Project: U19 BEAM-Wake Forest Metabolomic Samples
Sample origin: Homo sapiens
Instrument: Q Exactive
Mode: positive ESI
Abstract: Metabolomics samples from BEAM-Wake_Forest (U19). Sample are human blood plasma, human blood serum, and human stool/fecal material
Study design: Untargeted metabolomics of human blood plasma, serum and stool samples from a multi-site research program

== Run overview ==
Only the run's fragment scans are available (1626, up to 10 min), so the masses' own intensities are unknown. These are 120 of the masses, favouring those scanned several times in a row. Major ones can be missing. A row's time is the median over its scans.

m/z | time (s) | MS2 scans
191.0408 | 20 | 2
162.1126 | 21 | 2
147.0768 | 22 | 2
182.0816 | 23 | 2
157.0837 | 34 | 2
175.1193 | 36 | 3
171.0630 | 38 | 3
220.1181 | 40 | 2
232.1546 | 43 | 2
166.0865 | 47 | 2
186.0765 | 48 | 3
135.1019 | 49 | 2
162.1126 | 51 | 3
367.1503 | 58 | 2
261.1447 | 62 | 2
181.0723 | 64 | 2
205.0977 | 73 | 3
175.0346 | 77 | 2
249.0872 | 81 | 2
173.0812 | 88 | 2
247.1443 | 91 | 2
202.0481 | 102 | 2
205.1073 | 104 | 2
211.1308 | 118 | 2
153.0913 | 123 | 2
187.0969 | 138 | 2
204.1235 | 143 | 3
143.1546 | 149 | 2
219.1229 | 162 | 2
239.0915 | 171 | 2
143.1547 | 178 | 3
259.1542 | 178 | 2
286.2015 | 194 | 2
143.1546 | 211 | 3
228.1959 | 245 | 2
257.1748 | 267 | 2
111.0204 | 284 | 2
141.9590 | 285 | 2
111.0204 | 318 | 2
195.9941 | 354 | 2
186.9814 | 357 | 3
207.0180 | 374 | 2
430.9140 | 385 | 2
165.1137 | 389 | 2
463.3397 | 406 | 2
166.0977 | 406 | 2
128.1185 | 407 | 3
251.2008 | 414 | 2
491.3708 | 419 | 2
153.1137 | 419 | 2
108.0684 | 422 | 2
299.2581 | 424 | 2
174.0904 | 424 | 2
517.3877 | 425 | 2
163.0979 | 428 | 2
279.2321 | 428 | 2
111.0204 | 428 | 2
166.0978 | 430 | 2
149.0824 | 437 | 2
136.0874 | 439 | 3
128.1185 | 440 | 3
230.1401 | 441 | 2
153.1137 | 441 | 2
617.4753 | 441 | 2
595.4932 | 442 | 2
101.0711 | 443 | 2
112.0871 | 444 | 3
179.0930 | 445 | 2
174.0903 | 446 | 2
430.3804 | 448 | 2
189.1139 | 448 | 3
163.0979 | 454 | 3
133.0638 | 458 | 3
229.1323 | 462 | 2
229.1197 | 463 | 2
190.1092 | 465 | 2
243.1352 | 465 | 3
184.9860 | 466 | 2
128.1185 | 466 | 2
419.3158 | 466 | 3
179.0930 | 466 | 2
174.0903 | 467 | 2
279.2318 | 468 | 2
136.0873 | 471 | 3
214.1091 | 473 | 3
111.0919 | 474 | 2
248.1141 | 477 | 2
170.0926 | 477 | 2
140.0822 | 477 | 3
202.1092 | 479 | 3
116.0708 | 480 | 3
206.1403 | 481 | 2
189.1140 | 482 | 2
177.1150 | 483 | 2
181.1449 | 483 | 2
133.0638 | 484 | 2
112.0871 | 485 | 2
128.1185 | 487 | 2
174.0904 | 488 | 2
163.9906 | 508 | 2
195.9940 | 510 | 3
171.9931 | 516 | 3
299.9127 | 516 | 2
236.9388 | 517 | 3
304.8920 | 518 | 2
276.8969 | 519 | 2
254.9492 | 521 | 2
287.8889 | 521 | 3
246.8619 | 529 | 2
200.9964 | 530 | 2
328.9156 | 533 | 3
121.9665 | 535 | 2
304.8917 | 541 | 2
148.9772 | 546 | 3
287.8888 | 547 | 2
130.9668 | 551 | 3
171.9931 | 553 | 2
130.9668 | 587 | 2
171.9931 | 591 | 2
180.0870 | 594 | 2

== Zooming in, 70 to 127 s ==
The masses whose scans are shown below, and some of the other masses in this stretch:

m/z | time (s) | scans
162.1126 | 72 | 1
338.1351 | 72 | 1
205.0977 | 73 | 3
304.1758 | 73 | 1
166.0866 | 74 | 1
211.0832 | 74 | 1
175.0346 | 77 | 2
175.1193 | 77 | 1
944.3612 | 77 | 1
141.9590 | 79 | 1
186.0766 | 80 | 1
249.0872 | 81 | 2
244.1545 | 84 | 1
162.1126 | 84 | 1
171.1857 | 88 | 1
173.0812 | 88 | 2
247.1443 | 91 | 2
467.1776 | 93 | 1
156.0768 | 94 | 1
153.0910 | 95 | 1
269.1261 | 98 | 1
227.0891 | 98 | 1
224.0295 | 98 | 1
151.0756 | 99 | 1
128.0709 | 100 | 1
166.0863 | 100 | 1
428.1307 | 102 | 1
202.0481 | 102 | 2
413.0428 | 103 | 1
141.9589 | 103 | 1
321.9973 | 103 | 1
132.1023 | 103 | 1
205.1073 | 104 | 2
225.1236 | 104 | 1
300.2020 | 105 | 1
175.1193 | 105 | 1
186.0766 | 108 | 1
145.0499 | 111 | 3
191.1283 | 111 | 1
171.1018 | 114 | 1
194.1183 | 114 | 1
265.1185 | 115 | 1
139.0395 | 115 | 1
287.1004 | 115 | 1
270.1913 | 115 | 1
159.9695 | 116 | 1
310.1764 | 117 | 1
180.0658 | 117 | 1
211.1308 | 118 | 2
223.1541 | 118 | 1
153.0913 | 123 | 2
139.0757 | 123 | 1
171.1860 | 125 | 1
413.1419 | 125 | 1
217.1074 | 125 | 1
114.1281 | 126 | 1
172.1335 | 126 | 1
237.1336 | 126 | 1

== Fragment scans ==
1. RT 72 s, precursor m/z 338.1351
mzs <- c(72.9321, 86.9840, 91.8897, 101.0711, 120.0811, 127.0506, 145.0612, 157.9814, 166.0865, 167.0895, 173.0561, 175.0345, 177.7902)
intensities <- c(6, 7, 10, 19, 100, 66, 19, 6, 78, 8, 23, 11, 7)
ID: [M+H]+ of C15H19N3O6; a weak lead is Gly-Asp-Phe, NCC(=O)NC(CC(=O)O)C(=O)NC(Cc1ccccc1)C(=O)O or something close to it.
Peak assignments:
  101.0711: C4H9N2O+
  120.0811: C8H10N+
  127.0506: C5H7N2O2+
  145.0612: C5H9N2O3+
  166.0865: C9H12NO2+
  173.0561: C6H9N2O4+
  175.0345: C5H7N2O5+

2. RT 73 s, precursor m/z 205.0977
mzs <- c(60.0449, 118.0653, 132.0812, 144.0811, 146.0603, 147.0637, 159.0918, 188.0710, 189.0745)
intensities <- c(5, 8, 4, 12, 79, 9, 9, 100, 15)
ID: [M+H]+ of Tryptophan (C11H12N2O2); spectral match. NC(Cc1c[nH]c2ccccc12)C(=O)O Could also be O=C(O)CNCc1c[nH]c2ccccc12. Belongs to Indoles and derivatives.
Peak assignments:
  118.0653: C8H8N+ (C3H5NO2 lost)
  132.0812: C9H10N+ (C2H3NO2 lost)
  144.0811: C10H10N+ (CH3NO2 lost)
  146.0603: C9H8NO+ (C2H5NO lost)
  159.0918: C10H11N2+ (CH2O2 lost)
  188.0710: C11H10NO2+ (NH3 lost)

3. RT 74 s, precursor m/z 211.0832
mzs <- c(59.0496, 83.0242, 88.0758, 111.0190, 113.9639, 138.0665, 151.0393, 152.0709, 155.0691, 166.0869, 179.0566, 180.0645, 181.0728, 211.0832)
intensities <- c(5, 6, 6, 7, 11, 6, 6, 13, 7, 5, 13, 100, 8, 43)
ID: Ion C8H11N4O3+, likely [M+H]+ of C8H10N4O3; structure open.
Ranked candidates for C8H10N4O3 [M+H]+:
  COn1c(=O)c2c(ncn2C)n(C)c1=O (in silico) (0.15)
  1-methoxy-3,8-dimethyl-7H-purine-2,6-dione, COn1c(=O)c2[nH]c(C)nc2n(C)c1=O (0.07)
  6-methoxy-1,4-dimethylpyrazolo[4,5-d]pyrimidine-5,7-dione, COn1c(=O)c2c(cnn2C)n(C)c1=O (0.05)
  none of these (0.73)
Peak assignments:
  59.0496: C3H7O+
  83.0242: C3H3N2O+
  111.0190: C4H3N2O2+
  138.0665: C6H8N3O+ (C2H3NO2 lost)
  179.0566: C7H7N4O2+ (CH4O lost)
  180.0645: C7H8N4O2+•
  181.0728: C7H9N4O2+ (CH2O lost)
  211.0832: C8H11N4O3+ precursor

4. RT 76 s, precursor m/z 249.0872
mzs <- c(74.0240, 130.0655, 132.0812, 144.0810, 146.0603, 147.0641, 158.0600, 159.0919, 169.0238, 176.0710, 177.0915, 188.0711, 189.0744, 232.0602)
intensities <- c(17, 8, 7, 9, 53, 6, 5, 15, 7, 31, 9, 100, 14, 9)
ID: Ion C12H13N2O4+, likely [M+H]+ of C12H12N2O4; structure open.
Ranked candidates for C12H12N2O4 [M+H]+:
  3-(2-amino-2-carboxyethyl)indole-1-carboxylic acid, NC(Cc1cn(C(=O)O)c2ccccc12)C(=O)O (0.35)
  2-(carboxyamino)-3-(1H-indol-3-yl)propanoic acid, O=C(O)NC(Cc1c[nH]c2ccccc12)C(=O)O (0.14)
  none of these (0.51)
Peak assignments:
  74.0240: C2H4NO2+
  130.0655: C9H8N+
  132.0812: C9H10N+
  144.0810: C10H10N+
  146.0603: C9H8NO+
  158.0600: C10H8NO+ (C2H5NO3 lost)
  159.0919: C10H11N2+ (C2H2O4 lost)
  169.0238: C6H5N2O4+ (C6H8 lost)
  176.0710: C10H10NO2+ (C2H3NO2 lost)
  177.0915: C11H13O2+ (CN2O2 lost)
  188.0711: C11H10NO2+ (CH3NO2 lost)
  232.0602: C12H10NO4+ (NH3 lost)

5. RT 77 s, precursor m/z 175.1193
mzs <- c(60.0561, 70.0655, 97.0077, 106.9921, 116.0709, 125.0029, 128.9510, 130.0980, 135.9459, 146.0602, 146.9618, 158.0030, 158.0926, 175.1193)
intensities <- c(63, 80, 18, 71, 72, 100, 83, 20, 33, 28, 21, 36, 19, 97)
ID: Likely Arginine, NC(N)=NCCCC(N)C(=O)O (C6H14N4O2, [M+H]+).

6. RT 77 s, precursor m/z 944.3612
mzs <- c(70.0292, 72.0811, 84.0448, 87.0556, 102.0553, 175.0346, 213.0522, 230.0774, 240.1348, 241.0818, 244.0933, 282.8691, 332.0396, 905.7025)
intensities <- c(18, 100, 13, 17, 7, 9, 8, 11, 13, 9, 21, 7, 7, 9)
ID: By mass alone: 102.0553 C4H8NO2+, 87.0556 C3H7N2O+, 84.0448 C4H6NO+, 72.0811 C4H10N+, 70.0292 C3H4NO+. No formula scored well. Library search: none.

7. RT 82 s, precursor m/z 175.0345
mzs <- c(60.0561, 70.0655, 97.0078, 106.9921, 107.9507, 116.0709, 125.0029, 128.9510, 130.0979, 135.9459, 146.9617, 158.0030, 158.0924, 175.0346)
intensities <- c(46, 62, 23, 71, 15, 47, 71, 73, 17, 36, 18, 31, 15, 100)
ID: No formula scored well. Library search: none.

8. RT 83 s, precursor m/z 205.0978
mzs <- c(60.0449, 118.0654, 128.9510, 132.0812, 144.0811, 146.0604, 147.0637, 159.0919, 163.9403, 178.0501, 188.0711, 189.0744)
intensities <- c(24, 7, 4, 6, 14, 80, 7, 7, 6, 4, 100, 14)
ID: Tentative: Tryptophan (C11H12N2O2, [M+H]+), NC(Cc1c[nH]c2ccccc12)C(=O)O, or a close isomer. The spectrum does not separate it from O=C(O)CNCc1c[nH]c2ccccc12. Belongs to Indoles and derivatives.
Peak assignments:
  118.0654: C8H8N+ (C3H5NO2 lost)
  132.0812: C9H10N+ (C2H3NO2 lost)
  144.0811: C10H10N+ (CH3NO2 lost)
  146.0604: C9H8NO+ (C2H5NO lost)
  159.0919: C10H11N2+ (CH2O2 lost)
  188.0711: C11H10NO2+ (NH3 lost)

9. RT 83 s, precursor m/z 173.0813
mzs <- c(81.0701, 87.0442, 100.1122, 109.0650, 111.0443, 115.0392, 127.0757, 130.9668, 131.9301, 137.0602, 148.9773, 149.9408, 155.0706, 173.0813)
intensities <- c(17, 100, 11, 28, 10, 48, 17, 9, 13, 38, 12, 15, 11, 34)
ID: The ion is C8H13O4+.
Peak assignments:
  81.0701: C6H9+ (C2H4O4 lost)
  87.0442: C4H7O2+ (C4H6O2 lost)
  109.0650: C7H9O+ (CH2O2 + H2O lost)
  111.0443: C6H7O2+ (C2H6O2 lost)
  115.0392: C5H7O3+ (C3H6O lost)
  127.0757: C7H11O2+ (CH2O2 lost)
  137.0602: C8H9O2+ (2 H2O lost)
  155.0706: C8H11O3+ (H2O lost)
  173.0813: C8H13O4+ precursor

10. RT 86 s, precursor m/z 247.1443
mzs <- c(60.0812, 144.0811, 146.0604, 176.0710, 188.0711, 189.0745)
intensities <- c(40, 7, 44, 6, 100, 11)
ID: Hypaphorine, C14H18N2O2, [M+H]+, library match (level 2). SMILES C[N+](C)(C)C(Cc1c[nH]c2ccccc12)C(=O)[O-]. Compound class: Carboxylic acids and derivatives.
Peak assignments:
  60.0812: C3H10N+ protonated trimethylamine
  144.0811: C10H10N+
  146.0604: C9H8NO+
  188.0711: C11H10NO2+ (C3H9N lost)

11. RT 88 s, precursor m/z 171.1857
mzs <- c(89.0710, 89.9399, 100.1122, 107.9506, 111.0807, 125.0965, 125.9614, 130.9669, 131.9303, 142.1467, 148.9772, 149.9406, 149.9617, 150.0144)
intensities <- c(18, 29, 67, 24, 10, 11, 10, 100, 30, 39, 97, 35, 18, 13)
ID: Ion formula probably C10H23N2+. This scan alone may not settle the call. Some main peaks are unassigned, so the spectrum may be mixed.

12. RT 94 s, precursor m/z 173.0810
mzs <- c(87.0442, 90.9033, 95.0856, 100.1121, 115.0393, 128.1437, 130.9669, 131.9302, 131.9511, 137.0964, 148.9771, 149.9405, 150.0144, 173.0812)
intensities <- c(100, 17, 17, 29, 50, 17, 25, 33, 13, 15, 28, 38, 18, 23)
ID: Ion formula probably C8H13O4+. Some main peaks are unassigned, so the spectrum may be mixed.

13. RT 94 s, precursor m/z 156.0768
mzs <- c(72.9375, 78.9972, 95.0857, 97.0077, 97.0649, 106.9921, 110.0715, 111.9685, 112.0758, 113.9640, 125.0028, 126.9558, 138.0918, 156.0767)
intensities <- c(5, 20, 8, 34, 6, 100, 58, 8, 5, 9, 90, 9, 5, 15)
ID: Likely histidine, NC(Cc1c[nH]cn1)C(=O)O (C6H9N3O2, [M+H]+). Some main peaks are unassigned, so the spectrum may be mixed.

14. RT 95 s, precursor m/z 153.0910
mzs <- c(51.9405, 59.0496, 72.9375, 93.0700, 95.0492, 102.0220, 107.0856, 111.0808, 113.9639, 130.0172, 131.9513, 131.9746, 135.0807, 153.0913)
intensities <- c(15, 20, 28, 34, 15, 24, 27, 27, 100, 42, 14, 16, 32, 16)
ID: Ion C9H13O2+, likely [M+H]+ of C9H12O2; structure open.

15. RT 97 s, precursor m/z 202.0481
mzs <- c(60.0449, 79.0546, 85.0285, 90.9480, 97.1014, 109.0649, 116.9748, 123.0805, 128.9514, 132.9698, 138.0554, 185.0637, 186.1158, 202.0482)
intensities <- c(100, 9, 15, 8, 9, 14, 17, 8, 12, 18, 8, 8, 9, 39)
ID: Ion formula probably C9H9NNaO3+. Another ion of the same compound would help confirm this.
Peak assignments:
  60.0449: C2H6NO+
  79.0546: C6H7+
  85.0285: C4H5O2+
  109.0649: C7H9O+ (C2NNaO2 lost)
  138.0554: C7H8NO2+ (C2HNaO lost)
  202.0482: C9H9NNaO3+ precursor

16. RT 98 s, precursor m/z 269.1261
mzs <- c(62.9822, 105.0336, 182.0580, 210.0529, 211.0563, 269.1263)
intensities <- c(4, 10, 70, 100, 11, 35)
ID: Likely Hypaphorine, C[N+](C)(C)C(Cc1c[nH]c2ccccc12)C(=O)O (C14H18N2O2, [M+Na]+).
Ranked candidates:
  Hypaphorine, C[N+](C)(C)C(Cc1c[nH]c2ccccc12)C(=O)O as [M+Na]+ (0.81)
  3-(1H-indol-3-yl)-2-(propylamino)propanoic acid, CCCNC(Cc1c[nH]c2ccccc12)C(=O)O as [M+Na]+ (0.07)
  none of these (0.12)
Peak assignments:
  105.0336: C7H5O+
  182.0580: C10H9NNaO+ (C4H9NO lost)
  210.0529: C11H9NNaO2+ (C3H9N lost)
  269.1263: C14H18N2NaO2+ precursor

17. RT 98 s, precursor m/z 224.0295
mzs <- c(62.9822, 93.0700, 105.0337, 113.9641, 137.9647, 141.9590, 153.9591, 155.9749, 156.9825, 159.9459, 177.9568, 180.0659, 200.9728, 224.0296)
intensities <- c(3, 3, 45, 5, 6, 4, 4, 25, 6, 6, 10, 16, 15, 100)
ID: Likely inorganic or metal-containing ion.

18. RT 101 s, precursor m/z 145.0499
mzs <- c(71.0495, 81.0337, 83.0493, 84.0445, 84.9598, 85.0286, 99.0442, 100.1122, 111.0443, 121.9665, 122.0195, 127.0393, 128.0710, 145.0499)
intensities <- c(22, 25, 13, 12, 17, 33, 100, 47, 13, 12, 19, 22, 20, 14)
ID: The ion is C6H9O4+.
Peak assignments:
  71.0495: C4H7O+ (C2H2O3 lost)
  81.0337: C5H5O+ (CH2O2 + H2O lost)
  83.0493: C5H7O+ (CH2O3 lost)
  85.0286: C4H5O2+ (C2H4O2 lost)
  99.0442: C5H7O2+ (CH2O2 lost)
  127.0393: C6H7O3+ (H2O lost)
  145.0499: C6H9O4+ precursor

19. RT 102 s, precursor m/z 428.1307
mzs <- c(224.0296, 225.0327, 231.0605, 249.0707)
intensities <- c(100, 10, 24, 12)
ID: No formula scored well. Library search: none.

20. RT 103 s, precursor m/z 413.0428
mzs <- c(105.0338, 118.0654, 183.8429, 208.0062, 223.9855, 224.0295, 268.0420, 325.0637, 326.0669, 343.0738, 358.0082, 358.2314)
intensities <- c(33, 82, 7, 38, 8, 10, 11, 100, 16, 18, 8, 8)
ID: Reads as iron adduct ion (FeC18H17N2O6+).

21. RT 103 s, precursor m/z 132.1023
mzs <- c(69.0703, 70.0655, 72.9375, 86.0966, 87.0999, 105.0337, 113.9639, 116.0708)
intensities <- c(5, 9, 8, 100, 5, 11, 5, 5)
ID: [M+H]+ of C6H13NO2; a weak lead is Leucine, CC(C)CC(N)C(=O)O or something close to it. Class: Carboxylic acids and derivatives.
Peak assignments:
  69.0703: C5H9+ (CH5NO2 lost)
  70.0655: C4H8N+ (C2H6O2 lost)
  86.0966: C5H12N+ (CH2O2 lost)
  116.0708: C5H10NO2+ (CH4 lost)

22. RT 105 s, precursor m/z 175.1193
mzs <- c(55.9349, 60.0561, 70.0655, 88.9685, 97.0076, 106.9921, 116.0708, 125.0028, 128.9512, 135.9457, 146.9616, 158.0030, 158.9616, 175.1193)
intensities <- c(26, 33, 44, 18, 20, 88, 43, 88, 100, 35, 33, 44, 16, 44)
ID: Ion formula probably C6H15N4O2+. Some main peaks are unassigned, so the spectrum may be mixed.

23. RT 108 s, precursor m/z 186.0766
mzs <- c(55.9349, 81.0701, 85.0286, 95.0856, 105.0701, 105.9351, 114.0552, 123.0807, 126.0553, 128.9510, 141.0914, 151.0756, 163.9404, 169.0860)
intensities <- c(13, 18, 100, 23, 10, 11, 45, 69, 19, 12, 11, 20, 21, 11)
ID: The ion is C8H12NO4+. Another ion of the same compound would help confirm this.
Peak assignments:
  81.0701: C6H9+
  85.0286: C4H5O2+
  95.0856: C7H11+ (CHNO4 lost)
  114.0552: C5H8NO2+ (C3H4O2 lost)
  126.0553: C6H8NO2+ (C2H4O2 lost)

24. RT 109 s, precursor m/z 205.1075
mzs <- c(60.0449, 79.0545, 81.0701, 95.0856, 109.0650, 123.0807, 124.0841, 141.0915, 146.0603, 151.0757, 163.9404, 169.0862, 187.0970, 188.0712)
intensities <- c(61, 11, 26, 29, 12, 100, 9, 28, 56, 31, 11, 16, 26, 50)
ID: Ion C9H17O5+, likely [M+H]+ of C9H16O5; structure open.
Ranked candidates for C9H16O5 [M+H]+:
  4-hydroxynonanedioic acid, O=C(O)CCCCC(O)CCC(=O)O (0.13)
  none of these (0.87)
Peak assignments:
  79.0545: C6H7+
  81.0701: C6H9+
  95.0856: C7H11+
  109.0650: C7H9O+
  123.0807: C8H11O+
  141.0915: C8H13O2+ (CH2O2 + H2O lost)
  151.0757: C9H11O2+ (3 H2O lost)
  169.0862: C9H13O3+ (2 H2O lost)
  187.0970: C9H15O4+ (H2O lost)

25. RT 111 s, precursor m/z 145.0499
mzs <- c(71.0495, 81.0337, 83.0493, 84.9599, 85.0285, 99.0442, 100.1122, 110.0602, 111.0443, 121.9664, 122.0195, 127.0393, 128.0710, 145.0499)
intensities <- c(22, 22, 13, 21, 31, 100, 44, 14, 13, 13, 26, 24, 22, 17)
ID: The ion is C6H9O4+.
Peak assignments:
  71.0495: C4H7O+ (C2H2O3 lost)
  81.0337: C5H5O+ (CH2O2 + H2O lost)
  83.0493: C5H7O+ (CH2O3 lost)
  85.0285: C4H5O2+ (C2H4O2 lost)
  99.0442: C5H7O2+ (CH2O2 lost)
  127.0393: C6H7O3+ (H2O lost)
  145.0499: C6H9O4+ precursor

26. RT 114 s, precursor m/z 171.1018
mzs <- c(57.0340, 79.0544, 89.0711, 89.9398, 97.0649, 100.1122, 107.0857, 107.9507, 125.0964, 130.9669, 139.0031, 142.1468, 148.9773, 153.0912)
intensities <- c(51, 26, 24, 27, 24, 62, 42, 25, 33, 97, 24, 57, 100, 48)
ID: Ion C9H15O3+, likely [M+H]+ of C9H14O3; structure open. Some main peaks are unassigned, so the spectrum may be mixed.

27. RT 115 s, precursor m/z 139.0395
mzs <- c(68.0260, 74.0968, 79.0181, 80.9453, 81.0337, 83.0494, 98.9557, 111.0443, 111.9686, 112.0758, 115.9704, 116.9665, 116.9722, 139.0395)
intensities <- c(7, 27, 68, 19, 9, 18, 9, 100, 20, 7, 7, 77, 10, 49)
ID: [M+H]+ of C7H6O3; a weak lead is Salicylic acid, O=C(O)c1ccccc1O or something close to it. This scan alone may not settle the call.
Ranked candidates for C7H6O3 [M+H]+:
  Salicylic acid, O=C(O)c1ccccc1O (0.43)
  O=C(O)C1=CC(=CO)C=C1 (0.07)
  2-cyclopenta-2,4-dien-1-ylidene-2-hydroxyacetic acid, O=C(O)C(O)=C1C=CC=C1 (0.04)
  none of these (0.46)
Peak assignments:
  79.0181: C5H3O+ (C2H4O2 lost)
  81.0337: C5H5O+ (C2H2O2 lost)
  83.0494: C5H7O+ (C2O2 lost)
  111.0443: C6H7O2+ (CO lost)
  139.0395: C7H7O3+ precursor

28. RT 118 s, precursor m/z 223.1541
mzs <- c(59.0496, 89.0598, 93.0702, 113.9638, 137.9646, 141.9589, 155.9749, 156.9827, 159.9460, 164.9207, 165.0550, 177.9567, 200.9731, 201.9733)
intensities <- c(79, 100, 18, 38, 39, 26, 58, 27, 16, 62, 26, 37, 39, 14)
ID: Ion C10H23O5+, likely [M+H]+ of C10H22O5; structure open. Some main peaks are unassigned, so the spectrum may be mixed.

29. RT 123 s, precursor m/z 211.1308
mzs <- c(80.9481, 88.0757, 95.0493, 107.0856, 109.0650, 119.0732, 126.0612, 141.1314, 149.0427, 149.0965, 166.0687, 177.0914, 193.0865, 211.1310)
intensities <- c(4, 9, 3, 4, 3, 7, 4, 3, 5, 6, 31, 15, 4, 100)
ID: By mass alone: 88.0757 C4H10NO+. No formula scored well. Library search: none.

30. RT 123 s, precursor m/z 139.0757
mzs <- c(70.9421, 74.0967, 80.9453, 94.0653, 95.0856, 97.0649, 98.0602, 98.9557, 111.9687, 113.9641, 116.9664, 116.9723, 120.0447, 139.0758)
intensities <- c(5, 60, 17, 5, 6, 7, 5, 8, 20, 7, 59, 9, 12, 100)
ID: Ion formula probably C8H11O2+. This scan alone may not settle the call. Some main peaks are unassigned, so the spectrum may be mixed.

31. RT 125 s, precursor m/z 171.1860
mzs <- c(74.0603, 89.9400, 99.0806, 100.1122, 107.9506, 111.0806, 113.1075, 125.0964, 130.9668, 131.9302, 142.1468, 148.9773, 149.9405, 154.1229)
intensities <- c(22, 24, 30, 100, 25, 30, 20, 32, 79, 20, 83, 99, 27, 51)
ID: The ion is C10H23N2+. This scan alone may not settle the call. Some main peaks are unassigned, so the spectrum may be mixed.

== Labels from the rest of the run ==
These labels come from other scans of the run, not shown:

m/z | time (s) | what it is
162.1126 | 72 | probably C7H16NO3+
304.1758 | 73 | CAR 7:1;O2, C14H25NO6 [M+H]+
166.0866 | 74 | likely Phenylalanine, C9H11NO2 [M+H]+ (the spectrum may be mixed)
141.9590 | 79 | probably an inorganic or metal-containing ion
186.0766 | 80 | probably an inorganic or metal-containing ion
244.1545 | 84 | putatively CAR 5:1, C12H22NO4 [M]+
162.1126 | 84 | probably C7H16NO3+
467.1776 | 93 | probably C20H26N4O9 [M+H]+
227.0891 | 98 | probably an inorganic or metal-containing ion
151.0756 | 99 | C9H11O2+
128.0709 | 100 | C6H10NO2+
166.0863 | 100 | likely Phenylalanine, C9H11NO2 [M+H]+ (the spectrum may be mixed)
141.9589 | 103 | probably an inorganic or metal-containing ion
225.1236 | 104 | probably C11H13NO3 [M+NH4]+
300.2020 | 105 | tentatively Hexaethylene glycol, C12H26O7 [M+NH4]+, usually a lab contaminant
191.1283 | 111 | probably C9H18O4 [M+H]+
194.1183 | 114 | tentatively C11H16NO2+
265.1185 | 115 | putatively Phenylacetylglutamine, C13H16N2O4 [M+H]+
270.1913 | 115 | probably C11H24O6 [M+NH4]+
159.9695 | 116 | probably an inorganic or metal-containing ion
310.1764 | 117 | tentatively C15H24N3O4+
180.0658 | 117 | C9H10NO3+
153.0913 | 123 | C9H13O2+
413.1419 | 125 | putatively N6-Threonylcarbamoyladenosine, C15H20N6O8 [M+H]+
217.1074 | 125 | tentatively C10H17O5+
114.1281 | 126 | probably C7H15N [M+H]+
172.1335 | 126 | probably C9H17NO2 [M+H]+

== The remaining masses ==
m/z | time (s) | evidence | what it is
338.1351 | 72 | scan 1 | tentatively Gly-Asp-Phe or an isomer, C15H19N3O6 [M+H]+
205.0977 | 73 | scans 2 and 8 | putatively Tryptophan or an isomer, C11H12N2O2 [M+H]+
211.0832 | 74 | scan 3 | probably C8H10N4O3 [M+H]+
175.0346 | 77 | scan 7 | unlabelled
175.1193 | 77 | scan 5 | likely Arginine, C6H14N4O2 [M+H]+
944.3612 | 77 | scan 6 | unlabelled
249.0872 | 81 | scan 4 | probably C12H12N2O4 [M+H]+
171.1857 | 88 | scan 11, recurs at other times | tentatively C10H23N2+ (the spectrum may be mixed) (perhaps background, or a peak's tail)
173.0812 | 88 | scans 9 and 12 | C8H13O4+
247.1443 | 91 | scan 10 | putatively Hypaphorine, C14H18N2O2 [M+H]+
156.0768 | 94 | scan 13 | likely histidine, C6H9N3O2 [M+H]+ (the spectrum may be mixed)
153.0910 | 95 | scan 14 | probably C9H12O2 [M+H]+
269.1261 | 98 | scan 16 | likely Hypaphorine, C14H18N2O2 [M+Na]+
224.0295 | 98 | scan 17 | probably an inorganic or metal-containing ion
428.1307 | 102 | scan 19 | unlabelled
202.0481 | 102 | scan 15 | tentatively C9H9NNaO3+
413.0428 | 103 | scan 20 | probably an iron adduct ion
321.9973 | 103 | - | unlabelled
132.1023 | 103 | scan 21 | tentatively Leucine or an isomer, C6H13NO2 [M+H]+
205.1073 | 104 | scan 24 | probably C9H16O5 [M+H]+
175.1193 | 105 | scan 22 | tentatively C6H15N4O2+ (the spectrum may be mixed)
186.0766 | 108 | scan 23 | probably C8H12NO4+
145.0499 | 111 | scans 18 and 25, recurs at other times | C6H9O4+ (perhaps background, or a peak's tail)
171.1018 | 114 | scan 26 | probably C9H14O3 [M+H]+ (the spectrum may be mixed)
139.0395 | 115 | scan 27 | tentatively Salicylic acid or an isomer, C7H6O3 [M+H]+
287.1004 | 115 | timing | probably [M+Na]+ of the molecule that gives 265.1185 (putatively Phenylacetylglutamine)
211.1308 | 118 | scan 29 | unlabelled
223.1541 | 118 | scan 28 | probably C10H22O5 [M+H]+ (the spectrum may be mixed)
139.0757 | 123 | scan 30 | tentatively C8H11O2+ (the spectrum may be mixed)
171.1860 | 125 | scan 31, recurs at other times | probably C10H23N2+ (the spectrum may be mixed) (perhaps background, or a peak's tail)
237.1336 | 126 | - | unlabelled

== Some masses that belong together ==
- At 115 s, 2 masses probably come from one molecule, putatively Phenylacetylglutamine (C13H16N2O4): 265.1185 [M+H]+ and 287.1004 [M+Na]+.